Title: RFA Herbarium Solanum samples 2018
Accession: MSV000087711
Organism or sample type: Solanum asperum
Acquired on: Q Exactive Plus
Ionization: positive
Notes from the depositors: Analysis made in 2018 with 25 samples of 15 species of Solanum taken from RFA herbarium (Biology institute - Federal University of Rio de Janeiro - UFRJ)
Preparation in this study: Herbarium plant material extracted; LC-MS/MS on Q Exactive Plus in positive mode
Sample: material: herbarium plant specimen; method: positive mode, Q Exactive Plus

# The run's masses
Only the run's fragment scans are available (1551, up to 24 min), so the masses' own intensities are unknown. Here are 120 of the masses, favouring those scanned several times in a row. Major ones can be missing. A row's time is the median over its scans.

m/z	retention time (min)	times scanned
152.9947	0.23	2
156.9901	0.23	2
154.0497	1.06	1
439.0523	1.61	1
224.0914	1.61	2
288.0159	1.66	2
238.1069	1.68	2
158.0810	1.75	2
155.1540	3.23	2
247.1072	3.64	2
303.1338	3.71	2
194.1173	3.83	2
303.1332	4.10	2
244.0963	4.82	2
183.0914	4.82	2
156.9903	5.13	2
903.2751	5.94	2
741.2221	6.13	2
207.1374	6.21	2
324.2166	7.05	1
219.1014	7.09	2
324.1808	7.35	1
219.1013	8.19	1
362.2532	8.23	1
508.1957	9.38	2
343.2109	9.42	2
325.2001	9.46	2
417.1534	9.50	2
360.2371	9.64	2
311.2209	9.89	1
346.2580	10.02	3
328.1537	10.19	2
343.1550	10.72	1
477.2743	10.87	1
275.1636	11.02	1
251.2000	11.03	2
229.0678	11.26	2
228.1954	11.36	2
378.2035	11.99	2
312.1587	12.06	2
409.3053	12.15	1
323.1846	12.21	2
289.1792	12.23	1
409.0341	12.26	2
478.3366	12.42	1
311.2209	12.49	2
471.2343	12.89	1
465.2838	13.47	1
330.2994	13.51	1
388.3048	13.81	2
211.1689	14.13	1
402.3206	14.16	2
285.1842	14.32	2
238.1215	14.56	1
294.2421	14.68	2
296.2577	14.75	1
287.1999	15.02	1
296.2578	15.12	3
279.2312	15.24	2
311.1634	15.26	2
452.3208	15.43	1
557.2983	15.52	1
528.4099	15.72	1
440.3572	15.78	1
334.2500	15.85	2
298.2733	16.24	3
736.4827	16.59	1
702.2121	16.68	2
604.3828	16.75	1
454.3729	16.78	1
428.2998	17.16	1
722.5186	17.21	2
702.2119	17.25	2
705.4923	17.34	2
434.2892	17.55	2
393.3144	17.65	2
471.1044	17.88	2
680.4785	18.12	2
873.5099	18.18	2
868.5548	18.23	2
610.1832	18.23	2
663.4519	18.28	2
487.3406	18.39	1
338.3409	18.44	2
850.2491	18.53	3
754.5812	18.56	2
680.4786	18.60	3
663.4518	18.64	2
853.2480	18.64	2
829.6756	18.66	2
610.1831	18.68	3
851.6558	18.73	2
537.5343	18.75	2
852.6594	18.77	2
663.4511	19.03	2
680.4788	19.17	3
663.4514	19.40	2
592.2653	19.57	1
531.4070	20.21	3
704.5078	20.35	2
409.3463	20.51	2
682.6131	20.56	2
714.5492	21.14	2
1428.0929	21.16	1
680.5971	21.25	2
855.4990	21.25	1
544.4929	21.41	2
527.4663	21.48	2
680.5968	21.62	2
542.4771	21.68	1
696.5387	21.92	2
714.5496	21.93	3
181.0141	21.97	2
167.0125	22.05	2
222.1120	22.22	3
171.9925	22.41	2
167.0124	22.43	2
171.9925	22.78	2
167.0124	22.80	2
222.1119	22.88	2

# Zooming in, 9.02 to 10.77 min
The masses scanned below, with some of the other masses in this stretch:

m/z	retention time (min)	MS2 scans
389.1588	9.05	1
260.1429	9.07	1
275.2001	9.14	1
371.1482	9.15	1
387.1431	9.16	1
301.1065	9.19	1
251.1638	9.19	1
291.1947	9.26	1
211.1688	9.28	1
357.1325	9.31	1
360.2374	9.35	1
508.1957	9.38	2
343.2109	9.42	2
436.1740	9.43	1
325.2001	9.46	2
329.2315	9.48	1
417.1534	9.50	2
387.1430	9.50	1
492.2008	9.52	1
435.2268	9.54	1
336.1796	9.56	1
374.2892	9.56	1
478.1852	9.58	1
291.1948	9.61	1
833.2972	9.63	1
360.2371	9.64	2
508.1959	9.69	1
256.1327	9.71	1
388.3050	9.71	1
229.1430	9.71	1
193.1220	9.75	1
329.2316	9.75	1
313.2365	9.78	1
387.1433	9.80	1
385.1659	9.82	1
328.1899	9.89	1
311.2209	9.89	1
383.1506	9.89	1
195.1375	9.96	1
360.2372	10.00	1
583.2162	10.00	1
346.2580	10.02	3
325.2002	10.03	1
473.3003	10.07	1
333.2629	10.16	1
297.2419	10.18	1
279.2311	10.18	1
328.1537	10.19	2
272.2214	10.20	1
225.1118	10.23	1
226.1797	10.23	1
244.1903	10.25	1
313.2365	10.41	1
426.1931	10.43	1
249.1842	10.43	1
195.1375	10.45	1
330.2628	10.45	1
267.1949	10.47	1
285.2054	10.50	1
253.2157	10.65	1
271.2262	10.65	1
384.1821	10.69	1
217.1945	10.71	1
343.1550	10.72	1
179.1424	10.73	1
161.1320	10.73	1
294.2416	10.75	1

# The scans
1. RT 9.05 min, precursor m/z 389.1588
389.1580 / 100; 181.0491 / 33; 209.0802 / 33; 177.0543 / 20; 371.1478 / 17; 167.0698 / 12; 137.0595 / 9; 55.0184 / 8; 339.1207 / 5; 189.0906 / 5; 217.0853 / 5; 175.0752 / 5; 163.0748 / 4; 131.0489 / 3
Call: The ion is C21H25O7+. (p = 1.00). Class: Furanoid lignans.
Fragment ions: 55.0184 C3H3O+; 131.0489 C9H7O+; 137.0595 C8H9O2+; 163.0748 C10H11O2+; 167.0698 C9H11O3+; 175.0752 C11H11O2+; 177.0543 C10H9O3+; 181.0491 C9H9O4+; 189.0906 C12H13O2+; 209.0802 C11H13O4+; 217.0853 C13H13O3+; 371.1478 C21H23O6+; 389.1580 C21H25O7+ precursor

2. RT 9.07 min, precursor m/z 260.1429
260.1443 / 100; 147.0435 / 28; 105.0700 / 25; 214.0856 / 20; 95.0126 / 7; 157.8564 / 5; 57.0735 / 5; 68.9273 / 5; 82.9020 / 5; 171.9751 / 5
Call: Ion formula probably C19H18N+. This ion alone may not settle the call.

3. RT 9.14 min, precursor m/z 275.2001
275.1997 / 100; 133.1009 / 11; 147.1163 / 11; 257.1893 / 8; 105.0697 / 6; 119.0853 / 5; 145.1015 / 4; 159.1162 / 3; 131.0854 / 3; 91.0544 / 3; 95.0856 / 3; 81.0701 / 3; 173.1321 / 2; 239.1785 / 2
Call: The ion is C18H27O2+. (p = 1.00). Class: Fatty Acyls.
Fragment ions: 81.0701 C6H9+; 91.0544 C7H7+; 95.0856 C7H11+; 105.0697 C8H9+; 119.0853 C9H11+; 131.0854 C10H11+; 133.1009 C10H13+; 145.1015 C11H13+; 147.1163 C11H15+; 159.1162 C12H15+; 173.1321 C13H17+; 239.1785 C18H23+; 257.1893 C18H25O+; 275.1997 C18H27O2+ precursor

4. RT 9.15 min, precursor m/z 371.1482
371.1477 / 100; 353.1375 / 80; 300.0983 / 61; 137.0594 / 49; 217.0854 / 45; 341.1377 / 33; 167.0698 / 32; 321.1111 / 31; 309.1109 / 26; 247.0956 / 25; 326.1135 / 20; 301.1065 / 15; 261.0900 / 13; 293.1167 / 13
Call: The ion is C21H23O6+. (p = 0.99).
Fragment ions: 137.0594 C8H9O2+; 167.0698 C9H11O3+; 217.0854 C13H13O3+; 247.0956 C14H15O4+; 261.0900 C18H13O2+; 293.1167 C19H17O3+; 300.0983 C17H16O5+•; 301.1065 C17H17O5+; 309.1109 C19H17O4+; 321.1111 C20H17O4+; 326.1135 C19H18O5+•; 341.1377 C20H21O5+; 353.1375 C21H21O5+; 371.1477 C21H23O6+ precursor

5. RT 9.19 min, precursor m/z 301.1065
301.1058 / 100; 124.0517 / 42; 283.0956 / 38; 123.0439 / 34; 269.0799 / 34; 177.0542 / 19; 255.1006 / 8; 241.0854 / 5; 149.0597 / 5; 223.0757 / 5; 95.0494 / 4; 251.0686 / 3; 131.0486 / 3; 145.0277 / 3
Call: The ion is C17H17O5+. (p = 1.00).
Fragment ions: 95.0494 C6H7O+; 123.0439 C7H7O2+; 124.0517 C7H8O2+•; 131.0486 C9H7O+; 145.0277 C9H5O2+; 149.0597 C9H9O2+; 177.0542 C10H9O3+; 223.0757 C15H11O2+; 241.0854 C15H13O3+; 255.1006 C16H15O3+; 269.0799 C16H13O4+; 283.0956 C17H15O4+; 301.1058 C17H17O5+ precursor

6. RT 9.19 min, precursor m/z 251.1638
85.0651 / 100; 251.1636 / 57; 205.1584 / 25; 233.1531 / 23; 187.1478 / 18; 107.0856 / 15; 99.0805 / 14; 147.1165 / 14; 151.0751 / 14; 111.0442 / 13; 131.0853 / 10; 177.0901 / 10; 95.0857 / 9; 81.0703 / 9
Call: C15H23O3+; most likely C15H22O3 as [M+H]+. No structure assigned. (p = 0.78).
Fragment ions: 81.0703 C6H9+; 85.0651 C5H9O+; 95.0857 C7H11+; 99.0805 C6H11O+; 107.0856 C8H11+; 111.0442 C6H7O2+; 131.0853 C10H11+; 147.1165 C11H15+; 151.0751 C9H11O2+; 177.0901 C11H13O2+; 187.1478 C14H19+; 205.1584 C14H21O+; 233.1531 C15H21O2+; 251.1636 C15H23O3+ precursor

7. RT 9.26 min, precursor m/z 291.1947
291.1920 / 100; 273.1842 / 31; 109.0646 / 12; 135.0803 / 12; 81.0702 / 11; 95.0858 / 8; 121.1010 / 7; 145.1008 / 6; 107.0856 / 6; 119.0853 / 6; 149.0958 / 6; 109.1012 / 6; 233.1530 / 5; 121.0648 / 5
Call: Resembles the [M+H-2H2O]+ spectrum of FA 18:2;O3 (m/z 293.2111); the precursor differs by -H2. That gives C18H27O3+. The scaffold is a hypothesis.
Fragment ions: 81.0702 C6H9+; 95.0858 C7H11+; 107.0856 C8H11+; 109.0646 C7H9O+; 109.1012 C8H13+; 119.0853 C9H11+; 121.0648 C8H9O+; 121.1010 C9H13+; 135.0803 C9H11O+; 145.1008 C11H13+; 149.0958 C10H13O+; 273.1842 C18H25O2+; 291.1920 C18H27O3+ precursor

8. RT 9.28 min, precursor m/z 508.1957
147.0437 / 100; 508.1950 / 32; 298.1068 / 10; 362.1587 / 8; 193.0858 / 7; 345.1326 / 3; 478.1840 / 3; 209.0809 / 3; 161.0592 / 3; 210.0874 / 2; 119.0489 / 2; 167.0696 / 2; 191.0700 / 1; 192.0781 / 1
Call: The ion is C28H30NO8+. (p = 0.93).
Candidates for C28H29NO8 [M+H]+, with the chance of each: COc1cc(C2Oc3cc(CCNC(=O)C=Cc4ccc(O)cc4)ccc3OC2CO)cc(OC)c1O (in silico), p=0.07; COc1cc(C2Oc3ccc(CCNC(=O)C=Cc4ccc(O)cc4)cc3OC2CO)cc(OC)c1O (in silico), p=0.05; none of these, p=0.88
Fragment ions: 147.0437 C9H7O2+; 193.0858 C11H13O3+; 298.1068 C17H16NO4+; 362.1587 C19H24NO6+; 508.1950 C28H30NO8+ precursor

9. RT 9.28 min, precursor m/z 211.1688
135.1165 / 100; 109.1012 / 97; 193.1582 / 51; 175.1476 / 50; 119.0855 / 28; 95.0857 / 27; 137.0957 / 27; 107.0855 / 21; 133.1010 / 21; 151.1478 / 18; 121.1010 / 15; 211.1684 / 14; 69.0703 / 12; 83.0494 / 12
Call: The ion is C13H23O2+. (p = 1.00).
Fragment ions: 69.0703 C5H9+; 83.0494 C5H7O+; 95.0857 C7H11+; 107.0855 C8H11+; 109.1012 C8H13+; 121.1010 C9H13+; 133.1010 C10H13+; 135.1165 C10H15+; 137.0957 C9H13O+; 151.1478 C11H19+; 175.1476 C13H19+; 193.1582 C13H21O+; 211.1684 C13H23O2+ precursor

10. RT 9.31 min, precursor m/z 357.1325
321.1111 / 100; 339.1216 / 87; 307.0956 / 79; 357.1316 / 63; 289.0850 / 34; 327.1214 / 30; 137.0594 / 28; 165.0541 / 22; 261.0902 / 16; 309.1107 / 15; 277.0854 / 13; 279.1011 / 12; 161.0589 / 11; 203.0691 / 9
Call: The ion is C20H21O6+. (p = 1.00).
Fragment ions: 137.0594 C8H9O2+; 161.0589 C10H9O2+; 165.0541 C9H9O3+; 203.0691 C12H11O3+; 261.0902 C18H13O2+; 277.0854 C18H13O3+; 279.1011 C18H15O3+; 289.0850 C19H13O3+; 307.0956 C19H15O4+; 321.1111 C20H17O4+; 327.1214 C19H19O5+; 339.1216 C20H19O5+; 357.1316 C20H21O6+ precursor

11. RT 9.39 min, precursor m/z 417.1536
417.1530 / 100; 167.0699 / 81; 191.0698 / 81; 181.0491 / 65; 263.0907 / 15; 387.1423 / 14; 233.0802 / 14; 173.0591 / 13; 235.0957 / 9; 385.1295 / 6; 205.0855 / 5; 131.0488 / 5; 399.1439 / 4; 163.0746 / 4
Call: The ion is C22H25O8+. (p = 1.00). Class: Furanoid lignans.
Fragment ions: 131.0488 C9H7O+; 163.0746 C10H11O2+; 167.0699 C9H11O3+; 173.0591 C11H9O2+; 181.0491 C9H9O4+; 191.0698 C11H11O3+; 205.0855 C12H13O3+; 233.0802 C13H13O4+; 235.0957 C13H15O4+; 263.0907 C14H15O5+; 387.1423 C21H23O7+; 399.1439 C22H23O7+; 417.1530 C22H25O8+ precursor

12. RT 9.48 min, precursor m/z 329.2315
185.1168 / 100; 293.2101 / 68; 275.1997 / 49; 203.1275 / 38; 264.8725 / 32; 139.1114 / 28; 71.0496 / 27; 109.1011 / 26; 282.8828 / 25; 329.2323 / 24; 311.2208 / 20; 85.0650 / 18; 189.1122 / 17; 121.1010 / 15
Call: The ion is C18H33O5+. (p = 0.94).
Fragment ions: 71.0496 C4H7O+; 85.0650 C5H9O+; 109.1011 C8H13+; 121.1010 C9H13+; 139.1114 C9H15O+; 185.1168 C10H17O3+; 189.1122 C9H17O4+; 203.1275 C10H19O4+; 275.1997 C18H27O2+; 293.2101 C18H29O3+; 311.2208 C18H31O4+; 329.2323 C18H33O5+ precursor

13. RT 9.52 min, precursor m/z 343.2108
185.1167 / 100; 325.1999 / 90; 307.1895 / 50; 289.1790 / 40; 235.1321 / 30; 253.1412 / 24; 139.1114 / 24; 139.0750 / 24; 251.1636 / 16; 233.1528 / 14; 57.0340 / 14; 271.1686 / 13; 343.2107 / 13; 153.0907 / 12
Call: The ion is C18H31O6+. (p = 0.98).
Fragment ions: 57.0340 C3H5O+; 139.0750 C8H11O2+; 139.1114 C9H15O+; 153.0907 C9H13O2+; 185.1167 C10H17O3+; 233.1528 C15H21O2+; 251.1636 C15H23O3+; 271.1686 C18H23O2+; 289.1790 C18H25O3+; 307.1895 C18H27O4+; 325.1999 C18H29O5+; 343.2107 C18H31O6+ precursor

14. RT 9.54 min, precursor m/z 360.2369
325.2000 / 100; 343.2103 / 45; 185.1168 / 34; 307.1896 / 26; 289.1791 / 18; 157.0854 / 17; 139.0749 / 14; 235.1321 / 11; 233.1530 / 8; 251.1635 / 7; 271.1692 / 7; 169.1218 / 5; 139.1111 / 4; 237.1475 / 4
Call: C18H34NO6+; most likely C18H30O6 as [M+NH4]+. No structure assigned. (p = 0.99).
Fragment ions: 139.0749 C8H11O2+; 139.1111 C9H15O+; 157.0854 C8H13O3+; 169.1218 C10H17O2+; 185.1168 C10H17O3+; 233.1530 C15H21O2+; 251.1635 C15H23O3+; 271.1692 C18H23O2+; 289.1791 C18H25O3+; 307.1896 C18H27O4+; 325.2000 C18H29O5+; 343.2103 C18H31O6+

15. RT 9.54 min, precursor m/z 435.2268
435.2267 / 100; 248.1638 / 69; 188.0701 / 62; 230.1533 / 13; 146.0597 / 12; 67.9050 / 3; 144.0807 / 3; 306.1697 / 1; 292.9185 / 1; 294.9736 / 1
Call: The ion is C26H31N2O4+. (p = 0.98).
Fragment ions: 146.0597 C9H8NO+; 188.0701 C11H10NO2+; 230.1533 C15H20NO+; 248.1638 C15H22NO2+; 435.2267 C26H31N2O4+ precursor

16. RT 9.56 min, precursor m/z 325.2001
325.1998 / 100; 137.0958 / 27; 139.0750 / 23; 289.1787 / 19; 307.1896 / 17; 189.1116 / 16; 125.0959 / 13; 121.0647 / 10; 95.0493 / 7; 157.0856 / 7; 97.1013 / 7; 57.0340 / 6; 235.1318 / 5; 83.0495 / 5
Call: The ion is C18H29O5+. (p = 1.00).
Fragment ions: 57.0340 C3H5O+; 83.0495 C5H7O+; 95.0493 C6H7O+; 97.1013 C7H13+; 121.0647 C8H9O+; 125.0959 C8H13O+; 137.0958 C9H13O+; 139.0750 C8H11O2+; 157.0856 C8H13O3+; 189.1116 C9H17O4+; 235.1318 C14H19O3+; 289.1787 C18H25O3+; 307.1896 C18H27O4+; 325.1998 C18H29O5+ precursor

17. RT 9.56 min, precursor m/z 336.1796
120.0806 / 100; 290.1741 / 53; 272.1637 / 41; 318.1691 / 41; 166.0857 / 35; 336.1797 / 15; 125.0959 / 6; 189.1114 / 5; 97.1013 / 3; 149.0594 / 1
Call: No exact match. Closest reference: 3-hydroxynonanoyl phenylalanine, CCCCCCC(O)CC(=O)NC(Cc1ccccc1)C(=O)O ([M+H]+ 322.2013), shifted by +13.9793 (+O -H2). Ion C18H26NO5+, neutral C18H25NO5. Treat the relationship as a lead only.
Fragment ions: 97.1013 C7H13+; 120.0806 C8H10N+; 125.0959 C8H13O+; 149.0594 C9H9O2+; 166.0857 C9H12NO2+; 272.1637 C17H22NO2+; 290.1741 C17H24NO3+; 318.1691 C18H24NO4+; 336.1797 C18H26NO5+ precursor

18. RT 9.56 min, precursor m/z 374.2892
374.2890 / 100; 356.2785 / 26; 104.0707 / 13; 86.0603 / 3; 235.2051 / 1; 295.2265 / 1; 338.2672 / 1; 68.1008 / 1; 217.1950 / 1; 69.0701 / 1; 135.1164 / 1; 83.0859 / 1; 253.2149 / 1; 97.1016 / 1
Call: C20H40NO5+; most likely C20H39NO5 as [M+H]+. No structure assigned. (p = 0.70).
Candidates for C20H39NO5 [M+H]+, with the chance of each: O=C(O)CCCNC(=O)CCCCCCCC(O)CCCCCCCO (in silico), p=0.11; O=C(O)CCCNC(=O)CCCCCCCCC(O)CCCCCCO (in silico), p=0.03; none of these, p=0.86
Fragment ions: 86.0603 C4H8NO+; 104.0707 C4H10NO2+; 295.2265 C18H31O3+; 356.2785 C20H38NO4+; 374.2890 C20H40NO5+ precursor

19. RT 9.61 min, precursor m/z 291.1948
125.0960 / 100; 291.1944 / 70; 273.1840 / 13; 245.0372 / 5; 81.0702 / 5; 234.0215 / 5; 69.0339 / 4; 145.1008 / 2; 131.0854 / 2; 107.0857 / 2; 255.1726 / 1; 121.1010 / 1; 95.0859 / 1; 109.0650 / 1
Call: The ion is C18H27O3+. (p = 1.00).
Fragment ions: 81.0702 C6H9+; 125.0960 C8H13O+; 273.1840 C18H25O2+; 291.1944 C18H27O3+ precursor

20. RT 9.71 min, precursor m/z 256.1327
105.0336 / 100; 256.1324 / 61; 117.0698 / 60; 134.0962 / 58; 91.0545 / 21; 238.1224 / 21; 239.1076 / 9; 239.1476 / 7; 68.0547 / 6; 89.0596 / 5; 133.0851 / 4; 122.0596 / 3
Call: C16H18NO2+; most likely C16H17NO2 as [M+H]+. No structure assigned. (p = 1.00). Class: Benzene and substituted derivatives.
Candidates for C16H17NO2 [M+H]+, with the chance of each: N-Benzoyl-L-phenylalaninol, O=C(NC(CO)Cc1ccccc1)c1ccccc1, p=0.42; none of these, p=0.58
Fragment ions: 91.0545 C7H7+; 105.0336 C7H5O+; 117.0698 C9H9+; 134.0962 C9H12N+; 238.1224 C16H16NO+; 256.1324 C16H18NO2+ precursor

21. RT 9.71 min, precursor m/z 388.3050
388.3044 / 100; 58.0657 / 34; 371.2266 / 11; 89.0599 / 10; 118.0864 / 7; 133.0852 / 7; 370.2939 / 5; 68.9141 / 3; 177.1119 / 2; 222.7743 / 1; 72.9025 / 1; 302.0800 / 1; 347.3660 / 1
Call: Ion formula probably C21H42NO5+. (p = 0.83).
Candidates for C21H41NO5 [M+H]+, with the chance of each: CCC1OC(=O)C(C)CCCC(C)(O)CC(C)CN(C)C(C)C(O)C1(C)O, p=0.08; CCC1OC(=O)C(C)CC(C)C(O)C(C)(O)CC(C)CN(C)C(C)CC1O, p=0.05; CCC1OC(=O)C(C)CC(C)CC(C)(O)CCCN(C)C(C)C(O)C1(C)O, p=0.03; none of these, p=0.84
Fragment ions: 58.0657 C3H8N+; 118.0864 C5H12NO2+; 370.2939 C21H40NO4+; 388.3044 C21H42NO5+ precursor

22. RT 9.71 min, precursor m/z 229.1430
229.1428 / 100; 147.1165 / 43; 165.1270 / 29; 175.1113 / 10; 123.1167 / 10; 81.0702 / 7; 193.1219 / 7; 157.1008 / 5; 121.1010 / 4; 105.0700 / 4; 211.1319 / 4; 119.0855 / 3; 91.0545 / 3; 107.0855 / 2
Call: Tentative: FA 12:2;O2 (C12H20O4, [M+H]+). Compound class: fatty acid.
Fragment ions: 81.0702 C6H9+; 91.0545 C7H7+; 105.0700 C8H9+; 107.0855 C8H11+; 119.0855 C9H11+; 121.1010 C9H13+; 123.1167 C9H15+; 147.1165 C11H15+; 157.1008 C12H13+; 165.1270 C11H17O+; 175.1113 C12H15O+; 193.1219 C12H17O2+; 229.1428 C12H21O4+ precursor

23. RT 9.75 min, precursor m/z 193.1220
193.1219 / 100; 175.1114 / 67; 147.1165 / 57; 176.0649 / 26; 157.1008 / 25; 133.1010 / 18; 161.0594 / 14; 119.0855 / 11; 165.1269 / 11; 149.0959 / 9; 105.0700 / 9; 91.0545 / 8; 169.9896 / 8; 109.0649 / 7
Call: Appears at about the same time as scan 22, and the two masses fit one molecule, C12H20O4, as [M+H]+ there and [M+H-2H2O]+ here. So this ion is probably C12H17O2+.
Candidates for C12H18O3 [M+H-H2O]+, with the chance of each: Jasmonic acid, CCC=CCC1C(=O)CCC1CC(=O)O, p=0.14; none of these, p=0.86
Fragment ions: 91.0545 C7H7+; 105.0700 C8H9+; 109.0649 C7H9O+; 119.0855 C9H11+; 133.1010 C10H13+; 147.1165 C11H15+; 149.0959 C10H13O+; 157.1008 C12H13+; 165.1269 C11H17O+; 175.1114 C12H15O+; 193.1219 C12H17O2+ precursor

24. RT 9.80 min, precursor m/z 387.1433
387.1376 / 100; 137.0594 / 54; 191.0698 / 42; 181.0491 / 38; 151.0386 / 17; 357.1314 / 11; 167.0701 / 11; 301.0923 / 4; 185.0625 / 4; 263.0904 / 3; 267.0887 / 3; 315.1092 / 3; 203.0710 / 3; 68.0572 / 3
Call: By mass alone: 167.0701 C9H11O3+, 137.0594 C8H9O2+. No confident formula. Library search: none.

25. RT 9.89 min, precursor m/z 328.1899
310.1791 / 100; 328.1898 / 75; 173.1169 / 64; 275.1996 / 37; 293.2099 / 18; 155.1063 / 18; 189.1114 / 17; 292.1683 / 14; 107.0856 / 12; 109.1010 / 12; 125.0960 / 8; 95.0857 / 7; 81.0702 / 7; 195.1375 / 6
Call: The ion is C20H26NO3+. (p = 0.97).
Fragment ions: 81.0702 C6H9+; 95.0857 C7H11+; 107.0856 C8H11+; 109.1010 C8H13+; 125.0960 C8H13O+; 155.1063 C9H15O2+; 173.1169 C9H17O3+; 195.1375 C12H19O2+; 292.1683 C20H22NO+; 310.1791 C20H24NO2+; 328.1898 C20H26NO3+ precursor

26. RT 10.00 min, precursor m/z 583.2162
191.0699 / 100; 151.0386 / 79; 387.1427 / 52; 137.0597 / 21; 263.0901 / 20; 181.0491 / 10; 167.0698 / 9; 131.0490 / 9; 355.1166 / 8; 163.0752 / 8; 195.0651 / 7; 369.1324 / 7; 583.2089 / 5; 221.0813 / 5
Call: C31H35O11+; most likely C31H34O11 as [M+H]+. No structure assigned. (p = 0.83). Class: Furanoid lignans.
Fragment ions: 131.0490 C9H7O+; 137.0597 C8H9O2+; 151.0386 C8H7O3+; 163.0752 C10H11O2+; 167.0698 C9H11O3+; 181.0491 C9H9O4+; 191.0699 C11H11O3+; 195.0651 C10H11O4+; 221.0813 C12H13O4+; 263.0901 C14H15O5+; 355.1166 C20H19O6+; 369.1324 C21H21O6+; 387.1427 C21H23O7+

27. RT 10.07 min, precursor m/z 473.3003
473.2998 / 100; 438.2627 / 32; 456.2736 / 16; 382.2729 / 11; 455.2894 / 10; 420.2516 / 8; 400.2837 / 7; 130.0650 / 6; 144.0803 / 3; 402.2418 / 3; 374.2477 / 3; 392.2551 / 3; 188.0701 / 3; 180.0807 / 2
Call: Ion formula probably C27H41N2O5+. (p = 0.89).
Fragment ions: 130.0650 C9H8N+; 144.0803 C10H10N+; 180.0807 C13H10N+; 188.0701 C11H10NO2+; 374.2477 C26H32NO+; 382.2729 C25H36NO2+; 392.2551 C23H36O5+•; 400.2837 C25H38NO3+; 402.2418 C27H32NO2+; 420.2516 C27H34NO3+; 438.2627 C27H36NO4+; 455.2894 C27H39N2O4+; 456.2736 C27H38NO5+; 473.2998 C27H41N2O5+ precursor

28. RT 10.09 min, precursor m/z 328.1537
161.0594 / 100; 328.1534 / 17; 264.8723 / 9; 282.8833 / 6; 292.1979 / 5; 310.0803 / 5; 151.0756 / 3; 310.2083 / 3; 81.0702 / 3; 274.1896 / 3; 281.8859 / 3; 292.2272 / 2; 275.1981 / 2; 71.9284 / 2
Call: The ion is C19H22NO4+. (p = 0.98).
Fragment ions: 161.0594 C10H9O2+; 328.1534 C19H22NO4+ precursor

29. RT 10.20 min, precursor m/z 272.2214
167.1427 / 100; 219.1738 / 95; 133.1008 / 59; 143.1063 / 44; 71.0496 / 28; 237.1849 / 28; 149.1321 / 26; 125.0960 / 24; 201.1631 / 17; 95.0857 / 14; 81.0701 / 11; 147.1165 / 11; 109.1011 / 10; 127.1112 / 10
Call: C15H30NO3+; most likely C15H26O3 as [M+NH4]+. No structure assigned. (p = 0.94).
Fragment ions: 71.0496 C4H7O+; 81.0701 C6H9+; 95.0857 C7H11+; 109.1011 C8H13+; 125.0960 C8H13O+; 127.1112 C8H15O+; 133.1008 C10H13+; 143.1063 C8H15O2+; 147.1165 C11H15+; 149.1321 C11H17+; 167.1427 C11H19O+; 201.1631 C15H21+; 219.1738 C15H23O+; 237.1849 C15H25O2+

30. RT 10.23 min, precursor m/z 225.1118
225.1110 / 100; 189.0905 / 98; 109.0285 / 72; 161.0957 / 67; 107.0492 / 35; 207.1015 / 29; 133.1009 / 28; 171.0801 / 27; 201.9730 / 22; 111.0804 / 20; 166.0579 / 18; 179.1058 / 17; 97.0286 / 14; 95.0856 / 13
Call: C12H17O4+; most likely C12H16O4 as [M+H]+. No structure assigned. (p = 0.86).
Candidates for C12H16O4 [M+H]+, with the chance of each: 7-(2,5-dioxocyclopent-3-en-1-yl)heptanoic acid, O=C(O)CCCCCCC1C(=O)C=CC1=O, p=0.37; none of these, p=0.63
Fragment ions: 95.0856 C7H11+; 97.0286 C5H5O2+; 107.0492 C7H7O+; 109.0285 C6H5O2+; 111.0804 C7H11O+; 133.1009 C10H13+; 161.0957 C11H13O+; 171.0801 C12H11O+; 179.1058 C11H15O2+; 189.0905 C12H13O2+; 207.1015 C12H15O3+; 225.1110 C12H17O4+ precursor

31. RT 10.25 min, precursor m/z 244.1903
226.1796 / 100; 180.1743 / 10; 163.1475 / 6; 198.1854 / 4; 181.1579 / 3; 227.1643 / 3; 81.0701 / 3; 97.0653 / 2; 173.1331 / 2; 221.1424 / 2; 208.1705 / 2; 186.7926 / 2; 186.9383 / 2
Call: C13H26NO3+; most likely C13H25NO3 as [M+H]+. No structure assigned. (p = 0.98).
Candidates for C13H25NO3 [M+H]+, with the chance of each: 13-amino-13-oxotridecanoic acid, NC(=O)CCCCCCCCCCCC(=O)O (in silico), p=0.08; N-Undecanoylglycine, CCCCCCCCCCC(=O)NCC(=O)O, p=0.05; NCCCC(=O)CCCCCCCCC(=O)O (in silico), p=0.04; none of these, p=0.83
Fragment ions: 163.1475 C12H19+; 180.1743 C12H22N+; 226.1796 C13H24NO2+

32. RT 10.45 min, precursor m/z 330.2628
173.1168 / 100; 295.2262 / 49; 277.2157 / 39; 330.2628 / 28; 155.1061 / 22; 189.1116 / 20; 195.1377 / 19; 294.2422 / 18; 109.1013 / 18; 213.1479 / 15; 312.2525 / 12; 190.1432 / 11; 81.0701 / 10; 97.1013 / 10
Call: Ion formula probably C18H36NO4+. This ion alone may not settle the call. (p = 0.74).
Fragment ions: 81.0701 C6H9+; 97.1013 C7H13+; 109.1013 C8H13+; 155.1061 C9H15O2+; 173.1168 C9H17O3+; 189.1116 C9H17O4+; 190.1432 C9H20NO3+; 213.1479 C12H21O3+; 277.2157 C18H29O2+; 294.2422 C18H32NO2+; 295.2262 C18H31O3+; 312.2525 C18H34NO3+; 330.2628 C18H36NO4+ precursor

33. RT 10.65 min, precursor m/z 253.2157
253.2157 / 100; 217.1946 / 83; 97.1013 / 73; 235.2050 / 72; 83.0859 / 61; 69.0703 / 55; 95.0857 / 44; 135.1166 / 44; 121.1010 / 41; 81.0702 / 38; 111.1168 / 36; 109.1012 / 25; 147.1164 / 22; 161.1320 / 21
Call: A weak lead: FA 16:1;O, C16H30O3, [M+H-H2O]+. (p = 0.65).
Fragment ions: 69.0703 C5H9+; 81.0702 C6H9+; 83.0859 C6H11+; 95.0857 C7H11+; 97.1013 C7H13+; 109.1012 C8H13+; 111.1168 C8H15+; 121.1010 C9H13+; 135.1166 C10H15+; 217.1946 C16H25+; 235.2050 C16H27O+; 253.2157 C16H29O2+ precursor

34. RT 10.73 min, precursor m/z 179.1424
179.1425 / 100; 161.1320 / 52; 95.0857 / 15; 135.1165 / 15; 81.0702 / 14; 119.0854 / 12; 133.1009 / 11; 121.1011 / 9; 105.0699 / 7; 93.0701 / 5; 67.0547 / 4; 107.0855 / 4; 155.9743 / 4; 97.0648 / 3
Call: The ion is C12H19O+. (p = 1.00).
Fragment ions: 67.0547 C5H7+; 81.0702 C6H9+; 93.0701 C7H9+; 95.0857 C7H11+; 97.0648 C6H9O+; 105.0699 C8H9+; 107.0855 C8H11+; 119.0854 C9H11+; 121.1011 C9H13+; 133.1009 C10H13+; 135.1165 C10H15+; 161.1320 C12H17+; 179.1425 C12H19O+ precursor

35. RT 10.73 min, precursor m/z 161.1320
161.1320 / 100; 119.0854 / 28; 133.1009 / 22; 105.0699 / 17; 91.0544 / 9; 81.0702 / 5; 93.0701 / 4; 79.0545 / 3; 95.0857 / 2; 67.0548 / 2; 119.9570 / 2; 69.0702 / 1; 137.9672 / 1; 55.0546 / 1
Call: The ion is C12H17+. (p = 0.99).
Fragment ions: 67.0548 C5H7+; 69.0702 C5H9+; 79.0545 C6H7+; 81.0702 C6H9+; 91.0544 C7H7+; 93.0701 C7H9+; 95.0857 C7H11+; 105.0699 C8H9+; 119.0854 C9H11+; 133.1009 C10H13+; 161.1320 C12H17+ precursor

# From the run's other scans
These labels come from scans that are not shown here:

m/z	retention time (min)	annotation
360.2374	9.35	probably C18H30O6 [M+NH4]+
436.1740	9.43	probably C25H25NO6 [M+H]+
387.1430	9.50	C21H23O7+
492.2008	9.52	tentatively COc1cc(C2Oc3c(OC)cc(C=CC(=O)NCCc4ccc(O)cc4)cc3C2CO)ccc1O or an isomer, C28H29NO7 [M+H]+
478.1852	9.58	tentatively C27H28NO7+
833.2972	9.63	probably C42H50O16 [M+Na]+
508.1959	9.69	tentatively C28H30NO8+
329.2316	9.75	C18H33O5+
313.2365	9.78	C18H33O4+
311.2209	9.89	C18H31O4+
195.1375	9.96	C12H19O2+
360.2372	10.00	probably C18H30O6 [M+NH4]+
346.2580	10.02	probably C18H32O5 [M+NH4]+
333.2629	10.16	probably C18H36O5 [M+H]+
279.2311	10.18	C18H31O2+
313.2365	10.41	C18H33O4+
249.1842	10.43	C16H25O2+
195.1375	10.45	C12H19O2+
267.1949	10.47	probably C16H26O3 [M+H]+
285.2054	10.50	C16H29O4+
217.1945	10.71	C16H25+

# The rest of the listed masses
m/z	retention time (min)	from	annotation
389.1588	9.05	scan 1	C21H25O7+
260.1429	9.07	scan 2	tentatively C19H18N+
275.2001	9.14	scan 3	C18H27O2+
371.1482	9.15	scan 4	C21H23O6+
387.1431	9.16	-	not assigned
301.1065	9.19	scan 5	C17H17O5+
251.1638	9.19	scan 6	probably C15H22O3 [M+H]+
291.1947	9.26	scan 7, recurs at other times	C18H27O3+ (perhaps background, or a peak's tail)
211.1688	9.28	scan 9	C13H23O2+
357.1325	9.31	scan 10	C20H21O6+
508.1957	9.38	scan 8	C28H30NO8+
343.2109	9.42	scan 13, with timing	probably [M+H]+ of the molecule that gives 360.2374 (C18H30O6)
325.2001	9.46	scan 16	C18H29O5+
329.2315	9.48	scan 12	C18H33O5+
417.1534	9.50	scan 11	C22H25O8+
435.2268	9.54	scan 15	C26H31N2O4+
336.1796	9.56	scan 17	probably C18H25NO5 [M+H]+
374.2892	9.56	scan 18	probably C20H39NO5 [M+H]+
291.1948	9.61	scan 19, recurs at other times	C18H27O3+ (perhaps background, or a peak's tail)
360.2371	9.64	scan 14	probably C18H30O6 [M+NH4]+
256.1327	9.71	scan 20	probably C16H17NO2 [M+H]+
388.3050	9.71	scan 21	tentatively C21H42NO5+
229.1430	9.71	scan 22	tentatively FA 12:2;O2 or an isomer, C12H20O4 [M+H]+
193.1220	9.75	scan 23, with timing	probably [M+H-2H2O]+ of the molecule that gives 229.1430 (tentatively FA 12:2;O2 or an isomer)
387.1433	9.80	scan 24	not assigned
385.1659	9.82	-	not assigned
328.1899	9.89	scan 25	C20H26NO3+
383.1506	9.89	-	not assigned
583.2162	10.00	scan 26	probably C31H34O11 [M+H]+
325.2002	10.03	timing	probably [M+H-H2O]+ of the molecule that gives 360.2372 (C18H30O6)
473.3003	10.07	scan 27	tentatively C27H41N2O5+
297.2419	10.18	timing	probably [M+H-2H2O]+ of the molecule that gives 333.2629 (C18H36O5)
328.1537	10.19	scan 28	C19H22NO4+
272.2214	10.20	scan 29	probably C15H26O3 [M+NH4]+
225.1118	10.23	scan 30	probably C12H16O4 [M+H]+
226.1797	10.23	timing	probably [M+H-H2O]+ of the molecule that gives 244.1903 (C13H25NO3)
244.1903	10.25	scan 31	probably C13H25NO3 [M+H]+
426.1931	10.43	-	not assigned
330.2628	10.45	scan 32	tentatively C18H36NO4+
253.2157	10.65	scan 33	tentatively FA 16:1;O, C16H30O3 [M+H-H2O]+
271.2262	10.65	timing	probably [M+H]+ of the molecule that gives 253.2157 (tentatively FA 16:1;O)
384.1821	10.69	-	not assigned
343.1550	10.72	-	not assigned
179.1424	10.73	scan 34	C12H19O+
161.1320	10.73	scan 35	C12H17+
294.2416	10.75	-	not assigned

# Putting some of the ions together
- At 9.35 min, 2 masses probably come from one molecule, C18H30O6: 360.2374 [M+NH4]+ and 343.2109 [M+H]+.
- At 9.71 min, 2 masses probably come from one molecule, tentatively FA 12:2;O2 or an isomer (C12H20O4): 229.1430 [M+H]+ and 193.1220 [M+H-2H2O]+.
- At 10.00 min, 2 masses probably come from one molecule, C18H30O6: 360.2372 [M+NH4]+ and 325.2002 [M+H-H2O]+.
- At 10.16 min, 2 masses probably come from one molecule, C18H36O5: 333.2629 [M+H]+ and 297.2419 [M+H-2H2O]+.
- At 10.25 min, 2 masses probably come from one molecule, C13H25NO3: 244.1903 [M+H]+ and 226.1797 [M+H-H2O]+.
- At 10.65 min, 2 masses probably come from one molecule, tentatively FA 16:1;O (C16H30O3): 253.2157 [M+H-H2O]+ and 271.2262 [M+H]+.